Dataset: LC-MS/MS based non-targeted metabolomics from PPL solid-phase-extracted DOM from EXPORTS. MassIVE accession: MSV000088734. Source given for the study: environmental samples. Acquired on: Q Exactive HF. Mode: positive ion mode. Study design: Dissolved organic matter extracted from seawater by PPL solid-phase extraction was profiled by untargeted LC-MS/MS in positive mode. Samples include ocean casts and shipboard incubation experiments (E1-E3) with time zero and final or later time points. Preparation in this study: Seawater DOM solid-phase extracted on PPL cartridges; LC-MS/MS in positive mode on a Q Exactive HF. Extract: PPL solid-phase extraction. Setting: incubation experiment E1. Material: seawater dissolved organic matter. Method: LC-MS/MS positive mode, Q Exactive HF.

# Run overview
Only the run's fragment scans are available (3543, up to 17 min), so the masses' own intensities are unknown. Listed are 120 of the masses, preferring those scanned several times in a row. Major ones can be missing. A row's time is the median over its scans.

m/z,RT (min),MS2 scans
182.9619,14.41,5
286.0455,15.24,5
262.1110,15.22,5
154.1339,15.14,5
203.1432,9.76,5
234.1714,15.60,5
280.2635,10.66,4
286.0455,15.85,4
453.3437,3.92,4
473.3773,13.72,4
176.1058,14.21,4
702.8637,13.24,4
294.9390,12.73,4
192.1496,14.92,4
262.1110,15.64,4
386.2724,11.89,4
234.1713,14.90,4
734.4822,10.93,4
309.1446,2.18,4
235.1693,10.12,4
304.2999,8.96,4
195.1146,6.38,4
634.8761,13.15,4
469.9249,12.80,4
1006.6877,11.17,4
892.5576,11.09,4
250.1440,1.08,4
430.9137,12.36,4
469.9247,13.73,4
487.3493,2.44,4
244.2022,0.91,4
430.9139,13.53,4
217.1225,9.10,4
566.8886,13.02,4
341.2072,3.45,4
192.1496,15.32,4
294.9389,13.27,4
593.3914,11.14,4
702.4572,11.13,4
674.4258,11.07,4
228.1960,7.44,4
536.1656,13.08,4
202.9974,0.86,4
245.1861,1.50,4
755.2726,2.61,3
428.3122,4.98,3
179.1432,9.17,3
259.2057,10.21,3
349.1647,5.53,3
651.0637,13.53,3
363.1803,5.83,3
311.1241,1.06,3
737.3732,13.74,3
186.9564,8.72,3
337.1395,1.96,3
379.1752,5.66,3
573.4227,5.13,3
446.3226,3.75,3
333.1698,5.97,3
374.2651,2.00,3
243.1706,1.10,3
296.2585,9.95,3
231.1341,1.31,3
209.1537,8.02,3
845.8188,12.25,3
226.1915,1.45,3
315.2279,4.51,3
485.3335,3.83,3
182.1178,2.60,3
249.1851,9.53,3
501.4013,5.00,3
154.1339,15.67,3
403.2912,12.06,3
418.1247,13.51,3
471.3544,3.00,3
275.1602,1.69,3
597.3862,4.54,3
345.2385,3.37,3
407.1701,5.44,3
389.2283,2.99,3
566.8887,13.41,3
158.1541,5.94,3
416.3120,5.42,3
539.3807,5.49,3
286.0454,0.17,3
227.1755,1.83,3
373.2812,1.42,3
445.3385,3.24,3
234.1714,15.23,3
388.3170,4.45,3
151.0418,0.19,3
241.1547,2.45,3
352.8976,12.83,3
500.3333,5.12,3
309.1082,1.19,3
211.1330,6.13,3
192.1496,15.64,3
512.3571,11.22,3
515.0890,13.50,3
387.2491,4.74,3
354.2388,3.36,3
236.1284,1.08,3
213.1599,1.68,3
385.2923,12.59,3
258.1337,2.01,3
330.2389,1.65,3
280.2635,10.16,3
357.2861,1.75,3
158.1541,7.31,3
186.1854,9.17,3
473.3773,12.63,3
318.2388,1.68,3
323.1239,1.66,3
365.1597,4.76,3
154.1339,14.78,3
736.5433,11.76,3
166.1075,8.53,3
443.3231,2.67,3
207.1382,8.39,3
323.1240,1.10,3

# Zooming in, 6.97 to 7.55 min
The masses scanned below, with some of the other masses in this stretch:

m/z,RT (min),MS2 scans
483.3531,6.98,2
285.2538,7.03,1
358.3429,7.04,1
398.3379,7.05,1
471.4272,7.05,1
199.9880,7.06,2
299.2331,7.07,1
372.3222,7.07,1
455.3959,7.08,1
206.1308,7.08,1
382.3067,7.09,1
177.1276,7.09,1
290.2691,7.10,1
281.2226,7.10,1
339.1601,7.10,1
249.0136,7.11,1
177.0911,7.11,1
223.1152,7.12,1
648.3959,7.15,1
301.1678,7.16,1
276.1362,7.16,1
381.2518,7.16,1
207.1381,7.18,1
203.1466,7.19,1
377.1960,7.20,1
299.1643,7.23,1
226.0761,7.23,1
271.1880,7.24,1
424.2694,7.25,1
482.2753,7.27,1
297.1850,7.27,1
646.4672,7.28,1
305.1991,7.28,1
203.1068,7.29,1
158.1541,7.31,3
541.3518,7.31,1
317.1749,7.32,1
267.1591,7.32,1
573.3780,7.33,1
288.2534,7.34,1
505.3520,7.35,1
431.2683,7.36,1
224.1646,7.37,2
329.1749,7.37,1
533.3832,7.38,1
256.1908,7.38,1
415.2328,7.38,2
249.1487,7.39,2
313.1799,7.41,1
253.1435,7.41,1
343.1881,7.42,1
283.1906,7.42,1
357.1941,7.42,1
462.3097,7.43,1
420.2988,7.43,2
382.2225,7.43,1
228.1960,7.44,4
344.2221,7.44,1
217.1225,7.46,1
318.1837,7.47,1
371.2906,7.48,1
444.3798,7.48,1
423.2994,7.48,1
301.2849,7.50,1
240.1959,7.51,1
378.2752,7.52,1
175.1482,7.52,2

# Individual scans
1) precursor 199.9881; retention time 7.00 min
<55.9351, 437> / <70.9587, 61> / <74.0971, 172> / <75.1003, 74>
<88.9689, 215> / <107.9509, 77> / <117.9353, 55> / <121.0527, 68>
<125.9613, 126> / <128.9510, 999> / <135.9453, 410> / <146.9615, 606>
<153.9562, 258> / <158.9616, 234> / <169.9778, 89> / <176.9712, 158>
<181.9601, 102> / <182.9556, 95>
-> Likely inorganic or metal-containing ion.

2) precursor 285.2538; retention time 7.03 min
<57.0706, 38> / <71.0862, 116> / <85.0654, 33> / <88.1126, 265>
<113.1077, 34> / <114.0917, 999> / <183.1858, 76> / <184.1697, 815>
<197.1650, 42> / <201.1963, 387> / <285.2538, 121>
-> The ion is C16H33N2O2+. Likely class: Fatty Acyls.
Peak assignments:
71.0862 C5H11+
88.1126 C5H14N+
114.0917 C6H12NO+
183.1858 C11H23N2+
184.1697 C11H22NO+
197.1650 C11H21N2O+
201.1963 C11H25N2O+
285.2538 C16H33N2O2+ precursor

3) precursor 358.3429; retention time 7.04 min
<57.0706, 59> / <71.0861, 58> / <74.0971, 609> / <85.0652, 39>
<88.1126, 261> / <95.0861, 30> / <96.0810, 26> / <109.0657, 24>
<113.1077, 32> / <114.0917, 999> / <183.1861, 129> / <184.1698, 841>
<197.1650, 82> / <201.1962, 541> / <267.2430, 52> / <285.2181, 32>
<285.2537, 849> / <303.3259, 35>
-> Tentative composition C20H44N3O2+. Another ion of the same compound would help confirm this.
Peak assignments:
57.0706 C4H9+
71.0861 C5H11+
74.0971 C4H12N+
88.1126 C5H14N+
114.0917 C6H12NO+
183.1861 C11H23N2+
184.1698 C11H22NO+
201.1962 C11H25N2O+

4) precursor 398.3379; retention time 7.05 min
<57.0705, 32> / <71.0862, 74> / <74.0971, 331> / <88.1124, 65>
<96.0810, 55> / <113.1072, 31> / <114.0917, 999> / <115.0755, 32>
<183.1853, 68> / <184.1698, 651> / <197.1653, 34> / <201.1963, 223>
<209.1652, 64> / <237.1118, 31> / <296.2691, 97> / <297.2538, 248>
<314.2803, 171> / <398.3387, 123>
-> Ion C22H44N3O3+, likely [M+H]+ of C22H43N3O3; structure open. Likely class: Fatty Acyls.
Peak assignments:
71.0862 C5H11+
74.0971 C4H12N+
88.1124 C5H14N+
96.0810 C6H10N+
114.0917 C6H12NO+
183.1853 C11H23N2+
184.1698 C11H22NO+
201.1963 C11H25N2O+
209.1652 C12H21N2O+
297.2538 C17H33N2O2+
398.3387 C22H44N3O3+ precursor

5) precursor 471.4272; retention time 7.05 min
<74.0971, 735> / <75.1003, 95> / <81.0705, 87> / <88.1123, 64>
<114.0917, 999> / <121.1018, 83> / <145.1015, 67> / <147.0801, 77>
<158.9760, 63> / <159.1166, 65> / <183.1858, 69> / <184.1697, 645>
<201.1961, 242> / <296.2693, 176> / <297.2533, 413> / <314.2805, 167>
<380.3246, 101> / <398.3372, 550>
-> Small ions: 145.1015 C11H13+, 121.1018 C9H13+, 114.0917 C6H12NO+, 88.1123 C5H14N+, 81.0705 C6H9+, 74.0971 C4H12N+. Formula: undetermined. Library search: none.

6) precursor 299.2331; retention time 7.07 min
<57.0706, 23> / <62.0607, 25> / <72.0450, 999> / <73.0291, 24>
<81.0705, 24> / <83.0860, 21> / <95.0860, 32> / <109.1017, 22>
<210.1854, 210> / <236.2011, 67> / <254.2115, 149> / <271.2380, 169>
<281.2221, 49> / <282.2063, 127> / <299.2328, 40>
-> Tentative composition C16H31N2O3+.
Peak assignments:
72.0450 C3H6NO+
210.1854 C13H24NO+
236.2011 C15H26NO+
254.2115 C15H28NO2+
271.2380 C15H31N2O2+
299.2328 C16H31N2O3+ precursor

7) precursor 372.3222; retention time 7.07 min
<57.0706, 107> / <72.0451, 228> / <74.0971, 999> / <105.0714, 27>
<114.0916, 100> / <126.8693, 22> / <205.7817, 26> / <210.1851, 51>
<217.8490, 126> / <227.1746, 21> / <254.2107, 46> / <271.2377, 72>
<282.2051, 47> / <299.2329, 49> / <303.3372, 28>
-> Small ions: 114.0916 C6H12NO+, 74.0971 C4H12N+, 72.0451 C3H6NO+. Candidate ion formulas, none certain: C20H42N3O3+, score 0.40. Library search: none.

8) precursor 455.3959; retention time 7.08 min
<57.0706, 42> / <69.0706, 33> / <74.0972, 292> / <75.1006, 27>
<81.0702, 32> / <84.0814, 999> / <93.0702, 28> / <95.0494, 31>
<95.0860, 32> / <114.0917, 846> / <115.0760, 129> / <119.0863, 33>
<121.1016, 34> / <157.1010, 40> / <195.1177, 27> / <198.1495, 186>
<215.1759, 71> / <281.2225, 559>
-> Small ions: 115.0760 C6H11O2+, 114.0917 C6H12NO+, 84.0814 C5H10N+. Formula: undetermined. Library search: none.

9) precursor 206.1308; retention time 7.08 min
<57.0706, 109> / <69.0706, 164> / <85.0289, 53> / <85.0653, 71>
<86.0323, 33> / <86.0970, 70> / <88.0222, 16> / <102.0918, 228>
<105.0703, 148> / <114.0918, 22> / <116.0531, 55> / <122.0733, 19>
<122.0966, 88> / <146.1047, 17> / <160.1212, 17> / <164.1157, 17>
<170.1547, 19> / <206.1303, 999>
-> Small ions: 170.1547 C10H20NO+, 122.0966 C8H12N+, 114.0918 C6H12NO+, 105.0703 C8H9+, 102.0918 C5H12NO+, 86.0970 C5H12N+, 85.0653 C5H9O+, 69.0706 C5H9+. Formula: undetermined. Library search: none.

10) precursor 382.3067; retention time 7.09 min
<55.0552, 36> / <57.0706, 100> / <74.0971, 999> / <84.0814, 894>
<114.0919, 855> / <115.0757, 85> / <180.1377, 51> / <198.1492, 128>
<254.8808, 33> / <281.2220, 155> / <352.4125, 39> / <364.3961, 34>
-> Candidate ion formulas, none certain: C21H40N3O3+, score 0.83. If right, neutral C21H39N3O3, [M+H]+. Assuming C21H40N3O3+: fragments: 198.1492 C11H20NO2+, 115.0757 C6H11O2+, 114.0919 C6H12NO+, 84.0814 C5H10N+, 74.0971 C4H12N+, 57.0706 C4H9+. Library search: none.

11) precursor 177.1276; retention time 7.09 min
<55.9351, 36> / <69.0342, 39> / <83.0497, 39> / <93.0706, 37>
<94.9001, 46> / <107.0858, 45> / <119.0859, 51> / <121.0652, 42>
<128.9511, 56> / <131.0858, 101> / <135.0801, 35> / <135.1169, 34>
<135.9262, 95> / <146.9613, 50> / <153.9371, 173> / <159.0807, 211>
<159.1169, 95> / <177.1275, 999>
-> The ion is C12H17O+.

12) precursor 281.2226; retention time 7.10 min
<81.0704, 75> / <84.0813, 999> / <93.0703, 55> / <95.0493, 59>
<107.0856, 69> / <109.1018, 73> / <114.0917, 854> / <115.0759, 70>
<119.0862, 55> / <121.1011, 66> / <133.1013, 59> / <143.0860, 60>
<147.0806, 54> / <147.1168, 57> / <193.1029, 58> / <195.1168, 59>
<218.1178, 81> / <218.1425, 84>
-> Tentative composition C16H29N2O2+.
Peak assignments:
81.0704 C6H9+
84.0813 C5H10N+
93.0703 C7H9+
95.0493 C6H7O+
107.0856 C8H11+
109.1018 C8H13+
114.0917 C6H12NO+
115.0759 C6H11O2+
119.0862 C9H11+
121.1011 C9H13+
133.1013 C10H13+
143.0860 C11H11+
147.0806 C10H11O+
147.1168 C11H15+

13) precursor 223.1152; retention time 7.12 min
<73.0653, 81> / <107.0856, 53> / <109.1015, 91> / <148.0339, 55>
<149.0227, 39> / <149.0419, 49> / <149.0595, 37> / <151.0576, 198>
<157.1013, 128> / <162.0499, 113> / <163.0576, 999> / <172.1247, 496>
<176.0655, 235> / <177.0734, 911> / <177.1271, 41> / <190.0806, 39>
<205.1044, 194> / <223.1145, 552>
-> Ion C13H19OS+, likely [M+H]+ of C13H18OS; structure open. Likely class: Thiophenols.
Peak assignments:
73.0653 C4H9O+
107.0856 C8H11+
109.1015 C8H13+
149.0419 C9H9S+
151.0576 C9H11S+
157.1013 C12H13+
162.0499 C10H10S+•
163.0576 C10H11S+
172.1247 C13H16+•
176.0655 C11H12S+•
177.0734 C11H13S+
177.1271 C12H17O+
205.1044 C13H17S+
223.1145 C13H19OS+ precursor

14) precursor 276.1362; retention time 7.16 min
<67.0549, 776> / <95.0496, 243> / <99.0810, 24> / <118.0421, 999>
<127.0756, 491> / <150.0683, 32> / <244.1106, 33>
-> Candidate ion formulas, none certain: C12H23NO4P+, score 0.59. Assuming C12H23NO4P+: assigned product ions: 95.0496 C6H7O+, 67.0549 C5H7+. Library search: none.

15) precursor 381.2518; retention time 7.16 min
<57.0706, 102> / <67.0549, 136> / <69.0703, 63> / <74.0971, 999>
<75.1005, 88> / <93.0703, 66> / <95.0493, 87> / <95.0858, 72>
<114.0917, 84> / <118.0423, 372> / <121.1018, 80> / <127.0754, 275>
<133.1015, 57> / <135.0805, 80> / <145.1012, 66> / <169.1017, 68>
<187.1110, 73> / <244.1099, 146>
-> Small ions: 169.1017 C13H13+, 145.1012 C11H13+, 135.0805 C9H11O+, 133.1015 C10H13+, 127.0754 C7H11O2+, 121.1018 C9H13+, 114.0917 C6H12NO+, 95.0858 C7H11+, 95.0493 C6H7O+, 93.0703 C7H9+, 74.0971 C4H12N+, 69.0703 C5H9+, 67.0549 C5H7+. Formula: undetermined. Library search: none.

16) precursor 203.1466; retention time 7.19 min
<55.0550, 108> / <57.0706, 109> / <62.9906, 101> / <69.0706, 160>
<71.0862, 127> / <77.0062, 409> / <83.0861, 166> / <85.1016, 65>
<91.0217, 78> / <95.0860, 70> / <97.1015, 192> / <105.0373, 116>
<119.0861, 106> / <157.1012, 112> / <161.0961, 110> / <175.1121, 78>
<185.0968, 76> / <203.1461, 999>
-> The ion is C11H23OS+.
Peak assignments:
55.0550 C4H7+
57.0706 C4H9+
62.9906 CH3OS+
69.0706 C5H9+
71.0862 C5H11+
77.0062 C2H5OS+
83.0861 C6H11+
85.1016 C6H13+
91.0217 C3H7OS+
95.0860 C7H11+
97.1015 C7H13+
105.0373 C4H9OS+
203.1461 C11H23OS+ precursor

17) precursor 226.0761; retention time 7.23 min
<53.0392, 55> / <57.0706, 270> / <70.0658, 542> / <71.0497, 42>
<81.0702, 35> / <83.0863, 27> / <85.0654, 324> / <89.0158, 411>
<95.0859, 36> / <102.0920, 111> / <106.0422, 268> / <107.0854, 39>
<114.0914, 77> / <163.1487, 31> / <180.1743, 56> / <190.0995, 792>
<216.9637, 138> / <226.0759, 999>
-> Precursor loses HCl to 190.0995. Small ions: 114.0914 C6H12NO+, 102.0920 C5H12NO+, 85.0654 C5H9O+, 71.0497 C4H7O+, 70.0658 C4H8N+, 53.0392 C4H5+. Formula: undetermined. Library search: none.

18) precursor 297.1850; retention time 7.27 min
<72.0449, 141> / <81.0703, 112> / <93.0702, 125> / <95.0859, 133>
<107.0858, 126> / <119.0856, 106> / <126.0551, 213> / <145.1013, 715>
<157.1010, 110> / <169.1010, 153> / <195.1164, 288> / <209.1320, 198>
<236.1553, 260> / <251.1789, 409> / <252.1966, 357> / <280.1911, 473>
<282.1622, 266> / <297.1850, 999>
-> The ion is C20H25O2+.

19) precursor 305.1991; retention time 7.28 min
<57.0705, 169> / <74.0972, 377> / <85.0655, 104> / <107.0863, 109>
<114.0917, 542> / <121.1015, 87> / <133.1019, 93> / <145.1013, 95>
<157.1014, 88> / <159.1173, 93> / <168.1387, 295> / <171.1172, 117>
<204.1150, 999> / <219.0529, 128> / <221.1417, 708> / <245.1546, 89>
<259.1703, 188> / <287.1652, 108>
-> Small ions: 171.1172 C13H15+, 168.1387 C10H18NO+, 159.1173 C12H15+, 157.1014 C12H13+, 145.1013 C11H13+, 133.1019 C10H13+, 121.1015 C9H13+, 114.0917 C6H12NO+, 107.0863 C8H11+, 85.0655 C5H9O+, 74.0972 C4H12N+, 57.0705 C4H9+. Formula: undetermined. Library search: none.

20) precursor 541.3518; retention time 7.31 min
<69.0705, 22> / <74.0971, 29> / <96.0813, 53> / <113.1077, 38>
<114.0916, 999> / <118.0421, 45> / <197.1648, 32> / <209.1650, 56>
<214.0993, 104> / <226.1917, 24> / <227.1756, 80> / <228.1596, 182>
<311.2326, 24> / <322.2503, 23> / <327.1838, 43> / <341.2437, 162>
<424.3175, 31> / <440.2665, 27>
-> Small ions: 114.0916 C6H12NO+, 96.0813 C6H10N+. Formula: undetermined. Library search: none.

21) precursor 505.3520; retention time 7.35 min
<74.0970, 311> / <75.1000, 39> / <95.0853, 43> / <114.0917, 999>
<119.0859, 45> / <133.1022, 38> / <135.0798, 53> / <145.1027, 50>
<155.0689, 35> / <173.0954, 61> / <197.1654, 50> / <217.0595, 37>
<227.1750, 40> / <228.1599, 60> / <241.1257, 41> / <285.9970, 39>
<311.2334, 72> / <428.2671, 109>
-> Small ions: 114.0917 C6H12NO+, 74.0970 C4H12N+. Formula: undetermined. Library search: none.

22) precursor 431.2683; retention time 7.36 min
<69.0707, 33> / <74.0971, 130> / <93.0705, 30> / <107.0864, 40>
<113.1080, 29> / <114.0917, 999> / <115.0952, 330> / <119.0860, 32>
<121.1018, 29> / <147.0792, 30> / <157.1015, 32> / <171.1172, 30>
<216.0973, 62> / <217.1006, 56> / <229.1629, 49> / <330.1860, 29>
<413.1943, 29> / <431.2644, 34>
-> Small ions: 114.0917 C6H12NO+, 74.0971 C4H12N+. Formula: undetermined. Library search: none.

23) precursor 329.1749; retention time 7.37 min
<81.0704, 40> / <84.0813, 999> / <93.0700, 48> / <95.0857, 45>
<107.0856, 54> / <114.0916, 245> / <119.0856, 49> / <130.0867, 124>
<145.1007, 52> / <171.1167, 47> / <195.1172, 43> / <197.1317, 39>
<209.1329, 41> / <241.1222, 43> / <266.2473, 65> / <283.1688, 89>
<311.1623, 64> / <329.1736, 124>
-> Small ions: 130.0867 C6H12NO2+, 114.0916 C6H12NO+, 107.0856 C8H11+, 84.0813 C5H10N+. Formula: undetermined. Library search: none.

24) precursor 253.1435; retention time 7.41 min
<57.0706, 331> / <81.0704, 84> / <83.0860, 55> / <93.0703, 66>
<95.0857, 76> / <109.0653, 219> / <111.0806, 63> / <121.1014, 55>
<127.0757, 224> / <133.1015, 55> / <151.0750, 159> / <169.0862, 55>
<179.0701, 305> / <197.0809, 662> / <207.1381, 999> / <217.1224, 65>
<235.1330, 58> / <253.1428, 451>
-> Ion C14H21O4+, likely [M+H]+ of C14H20O4; structure open.
Peak assignments:
57.0706 C4H9+
81.0704 C6H9+
83.0860 C6H11+
93.0703 C7H9+
95.0857 C7H11+
109.0653 C7H9O+
111.0806 C7H11O+
121.1014 C9H13+
127.0757 C7H11O2+
133.1015 C10H13+
151.0750 C9H11O2+
169.0862 C9H13O3+
179.0701 C10H11O3+
197.0809 C10H13O4+
207.1381 C13H19O2+
217.1224 C14H17O2+
235.1330 C14H19O3+
253.1428 C14H21O4+ precursor

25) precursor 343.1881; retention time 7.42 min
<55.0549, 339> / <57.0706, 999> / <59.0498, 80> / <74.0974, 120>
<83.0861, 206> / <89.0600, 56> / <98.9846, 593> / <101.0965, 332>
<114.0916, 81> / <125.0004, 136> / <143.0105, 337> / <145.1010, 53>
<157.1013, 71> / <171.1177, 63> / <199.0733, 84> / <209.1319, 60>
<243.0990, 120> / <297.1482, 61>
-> Ion C14H32O7P+, likely [M+H]+ of C14H31O7P; structure open. Likely class: Organic phosphoric acids and derivatives.
Candidates for C14H31O7P [M+H]+, with the chance of each:
bis(2-butoxyethyl) 2-hydroxyethyl phosphate, CCCCOCCOP(=O)(OCCO)OCCOCCCC, p=0.24
CCCCOCCOCCOP(=O)(O)OCCOCCCC (in silico), p=0.05
other, p=0.71
Peak assignments:
55.0549 C4H7+
57.0706 C4H9+
59.0498 C3H7O+
83.0861 C6H11+
89.0600 C4H9O2+
98.9846 H4O4P+
101.0965 C6H13O+
125.0004 C2H6O4P+
143.0105 C2H8O5P+
145.1010 C11H13+
157.1013 C12H13+
171.1177 C13H15+
199.0733 C6H16O5P+
297.1482 C12H26O6P+

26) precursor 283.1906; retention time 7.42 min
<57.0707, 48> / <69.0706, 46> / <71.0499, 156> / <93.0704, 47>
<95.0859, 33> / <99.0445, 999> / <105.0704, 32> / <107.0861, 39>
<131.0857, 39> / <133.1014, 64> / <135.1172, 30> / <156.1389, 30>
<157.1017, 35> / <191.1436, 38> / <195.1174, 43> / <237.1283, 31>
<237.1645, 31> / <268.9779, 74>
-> Ion C16H27O4+, likely [M+H]+ of C16H26O4; structure open.
Peak assignments:
57.0707 C4H9+
69.0706 C5H9+
71.0499 C4H7O+
93.0704 C7H9+
99.0445 C5H7O2+
133.1014 C10H13+
195.1174 C15H15+

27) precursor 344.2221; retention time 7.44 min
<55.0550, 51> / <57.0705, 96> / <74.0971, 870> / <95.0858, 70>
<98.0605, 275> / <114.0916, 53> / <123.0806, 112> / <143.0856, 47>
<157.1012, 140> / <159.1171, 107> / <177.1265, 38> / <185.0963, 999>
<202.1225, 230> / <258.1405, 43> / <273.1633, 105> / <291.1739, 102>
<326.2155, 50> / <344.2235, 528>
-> Tentative composition C21H30NO3+.
Peak assignments:
55.0550 C4H7+
57.0705 C4H9+
74.0971 C4H12N+
95.0858 C7H11+
98.0605 C5H8NO+
114.0916 C6H12NO+
123.0806 C8H11O+
143.0856 C11H11+
157.1012 C12H13+
159.1171 C12H15+
185.0963 C13H13O+
202.1225 C13H16NO+
344.2235 C21H30NO3+ precursor

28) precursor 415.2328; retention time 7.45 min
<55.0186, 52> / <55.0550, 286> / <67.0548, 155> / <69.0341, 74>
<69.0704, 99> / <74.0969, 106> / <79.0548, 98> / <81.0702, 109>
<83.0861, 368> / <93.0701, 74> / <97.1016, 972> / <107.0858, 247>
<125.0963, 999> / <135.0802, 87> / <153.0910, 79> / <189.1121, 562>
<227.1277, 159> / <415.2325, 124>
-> The ion is C21H35O8+.
Peak assignments:
55.0186 C3H3O+
55.0550 C4H7+
67.0548 C5H7+
69.0341 C4H5O+
69.0704 C5H9+
79.0548 C6H7+
81.0702 C6H9+
83.0861 C6H11+
93.0701 C7H9+
97.1016 C7H13+
107.0858 C8H11+
125.0963 C8H13O+
135.0802 C9H11O+
153.0910 C9H13O2+
189.1121 C9H17O4+
227.1277 C12H19O4+
415.2325 C21H35O8+ precursor

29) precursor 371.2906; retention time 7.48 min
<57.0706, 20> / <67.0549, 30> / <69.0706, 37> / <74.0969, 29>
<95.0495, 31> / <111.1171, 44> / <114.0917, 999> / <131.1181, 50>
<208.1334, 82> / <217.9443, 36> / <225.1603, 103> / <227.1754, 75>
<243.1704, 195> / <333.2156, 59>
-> The ion is C20H39N2O4+.
Peak assignments:
111.1171 C8H15+
114.0917 C6H12NO+
131.1181 C6H15N2O+
225.1603 C12H21N2O2+
227.1754 C12H23N2O2+
243.1704 C12H23N2O3+

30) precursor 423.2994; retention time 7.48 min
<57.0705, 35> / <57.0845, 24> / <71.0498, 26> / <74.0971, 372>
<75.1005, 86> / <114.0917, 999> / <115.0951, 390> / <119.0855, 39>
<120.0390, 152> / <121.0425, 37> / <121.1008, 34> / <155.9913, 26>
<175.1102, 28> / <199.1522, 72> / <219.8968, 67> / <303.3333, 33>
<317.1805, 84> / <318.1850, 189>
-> Small ions: 114.0917 C6H12NO+, 74.0971 C4H12N+. Formula: undetermined. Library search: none.

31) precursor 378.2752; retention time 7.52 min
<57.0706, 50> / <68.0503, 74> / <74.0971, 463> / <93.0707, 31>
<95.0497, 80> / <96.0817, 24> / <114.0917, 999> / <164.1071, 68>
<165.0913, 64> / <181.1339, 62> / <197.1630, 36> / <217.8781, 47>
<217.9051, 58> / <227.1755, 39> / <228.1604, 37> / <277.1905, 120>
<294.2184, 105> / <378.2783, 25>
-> Candidate ion formulas, none certain: C21H36N3O3+, score 0.69. If right, neutral C21H35N3O3, [M+H]+. Assuming C21H36N3O3+: assigned product ions: 294.2184 C16H28N3O2+, 181.1339 C10H17N2O+, 165.0913 C10H13O2+, 164.1071 C10H14NO+, 114.0917 C6H12NO+, 95.0497 C6H7O+, 74.0971 C4H12N+, 68.0503 C4H6N+, 57.0706 C4H9+. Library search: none.

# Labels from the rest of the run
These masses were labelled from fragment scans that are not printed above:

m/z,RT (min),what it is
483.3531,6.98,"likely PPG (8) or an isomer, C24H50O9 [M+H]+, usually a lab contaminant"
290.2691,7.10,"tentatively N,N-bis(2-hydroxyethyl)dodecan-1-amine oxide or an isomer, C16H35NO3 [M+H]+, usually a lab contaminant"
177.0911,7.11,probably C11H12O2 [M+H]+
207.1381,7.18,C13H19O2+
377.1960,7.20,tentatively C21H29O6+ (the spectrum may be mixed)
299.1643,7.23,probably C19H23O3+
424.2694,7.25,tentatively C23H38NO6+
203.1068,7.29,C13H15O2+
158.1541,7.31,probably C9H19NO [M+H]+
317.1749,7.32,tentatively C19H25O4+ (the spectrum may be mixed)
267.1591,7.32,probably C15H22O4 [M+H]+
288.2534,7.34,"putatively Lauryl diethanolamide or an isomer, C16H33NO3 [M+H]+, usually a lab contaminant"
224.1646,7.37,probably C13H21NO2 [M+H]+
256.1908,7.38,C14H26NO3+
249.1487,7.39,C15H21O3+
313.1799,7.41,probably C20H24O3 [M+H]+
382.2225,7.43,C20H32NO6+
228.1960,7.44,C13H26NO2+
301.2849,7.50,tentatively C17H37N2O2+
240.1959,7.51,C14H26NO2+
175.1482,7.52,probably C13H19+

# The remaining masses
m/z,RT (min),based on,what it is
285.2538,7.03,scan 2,C16H33N2O2+
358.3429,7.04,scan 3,tentatively C20H44N3O2+
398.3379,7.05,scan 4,probably C22H43N3O3 [M+H]+
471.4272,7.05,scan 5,unassigned
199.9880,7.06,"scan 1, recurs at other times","probably an inorganic or metal-containing ion (perhaps background, or a peak's tail)"
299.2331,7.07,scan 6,tentatively C16H31N2O3+
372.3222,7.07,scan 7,unassigned
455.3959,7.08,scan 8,unassigned
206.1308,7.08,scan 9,unassigned
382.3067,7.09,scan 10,unassigned
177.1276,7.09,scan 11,probably C12H17O+
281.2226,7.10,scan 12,tentatively C16H29N2O2+
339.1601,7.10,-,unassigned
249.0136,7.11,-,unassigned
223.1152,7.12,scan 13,probably C13H18OS [M+H]+
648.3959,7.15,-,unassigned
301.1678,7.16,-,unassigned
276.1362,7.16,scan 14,unassigned
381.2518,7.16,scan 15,unassigned
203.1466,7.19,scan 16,C11H23OS+
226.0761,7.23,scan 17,unassigned
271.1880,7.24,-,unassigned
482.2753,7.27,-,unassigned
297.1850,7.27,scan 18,probably C20H25O2+
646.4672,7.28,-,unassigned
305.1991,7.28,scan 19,unassigned
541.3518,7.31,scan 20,unassigned
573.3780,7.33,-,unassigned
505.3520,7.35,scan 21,unassigned
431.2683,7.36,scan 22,unassigned
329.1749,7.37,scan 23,unassigned
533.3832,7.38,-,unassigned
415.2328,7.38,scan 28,C21H35O8+
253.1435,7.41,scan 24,probably C14H20O4 [M+H]+
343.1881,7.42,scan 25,probably C14H31O7P [M+H]+
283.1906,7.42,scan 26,probably C16H26O4 [M+H]+
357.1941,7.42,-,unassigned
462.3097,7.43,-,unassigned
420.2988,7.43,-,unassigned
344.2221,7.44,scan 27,tentatively C21H30NO3+
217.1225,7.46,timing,probably [M+H-2H2O]+ of the molecule that gives 253.1435 (C14H20O4)
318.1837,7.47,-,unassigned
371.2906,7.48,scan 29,C20H39N2O4+
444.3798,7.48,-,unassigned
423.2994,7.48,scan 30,unassigned
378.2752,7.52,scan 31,unassigned

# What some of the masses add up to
- At 7.41 min, 2 masses probably come from one molecule, C14H20O4: 253.1435 [M+H]+ and 217.1225 [M+H-2H2O]+.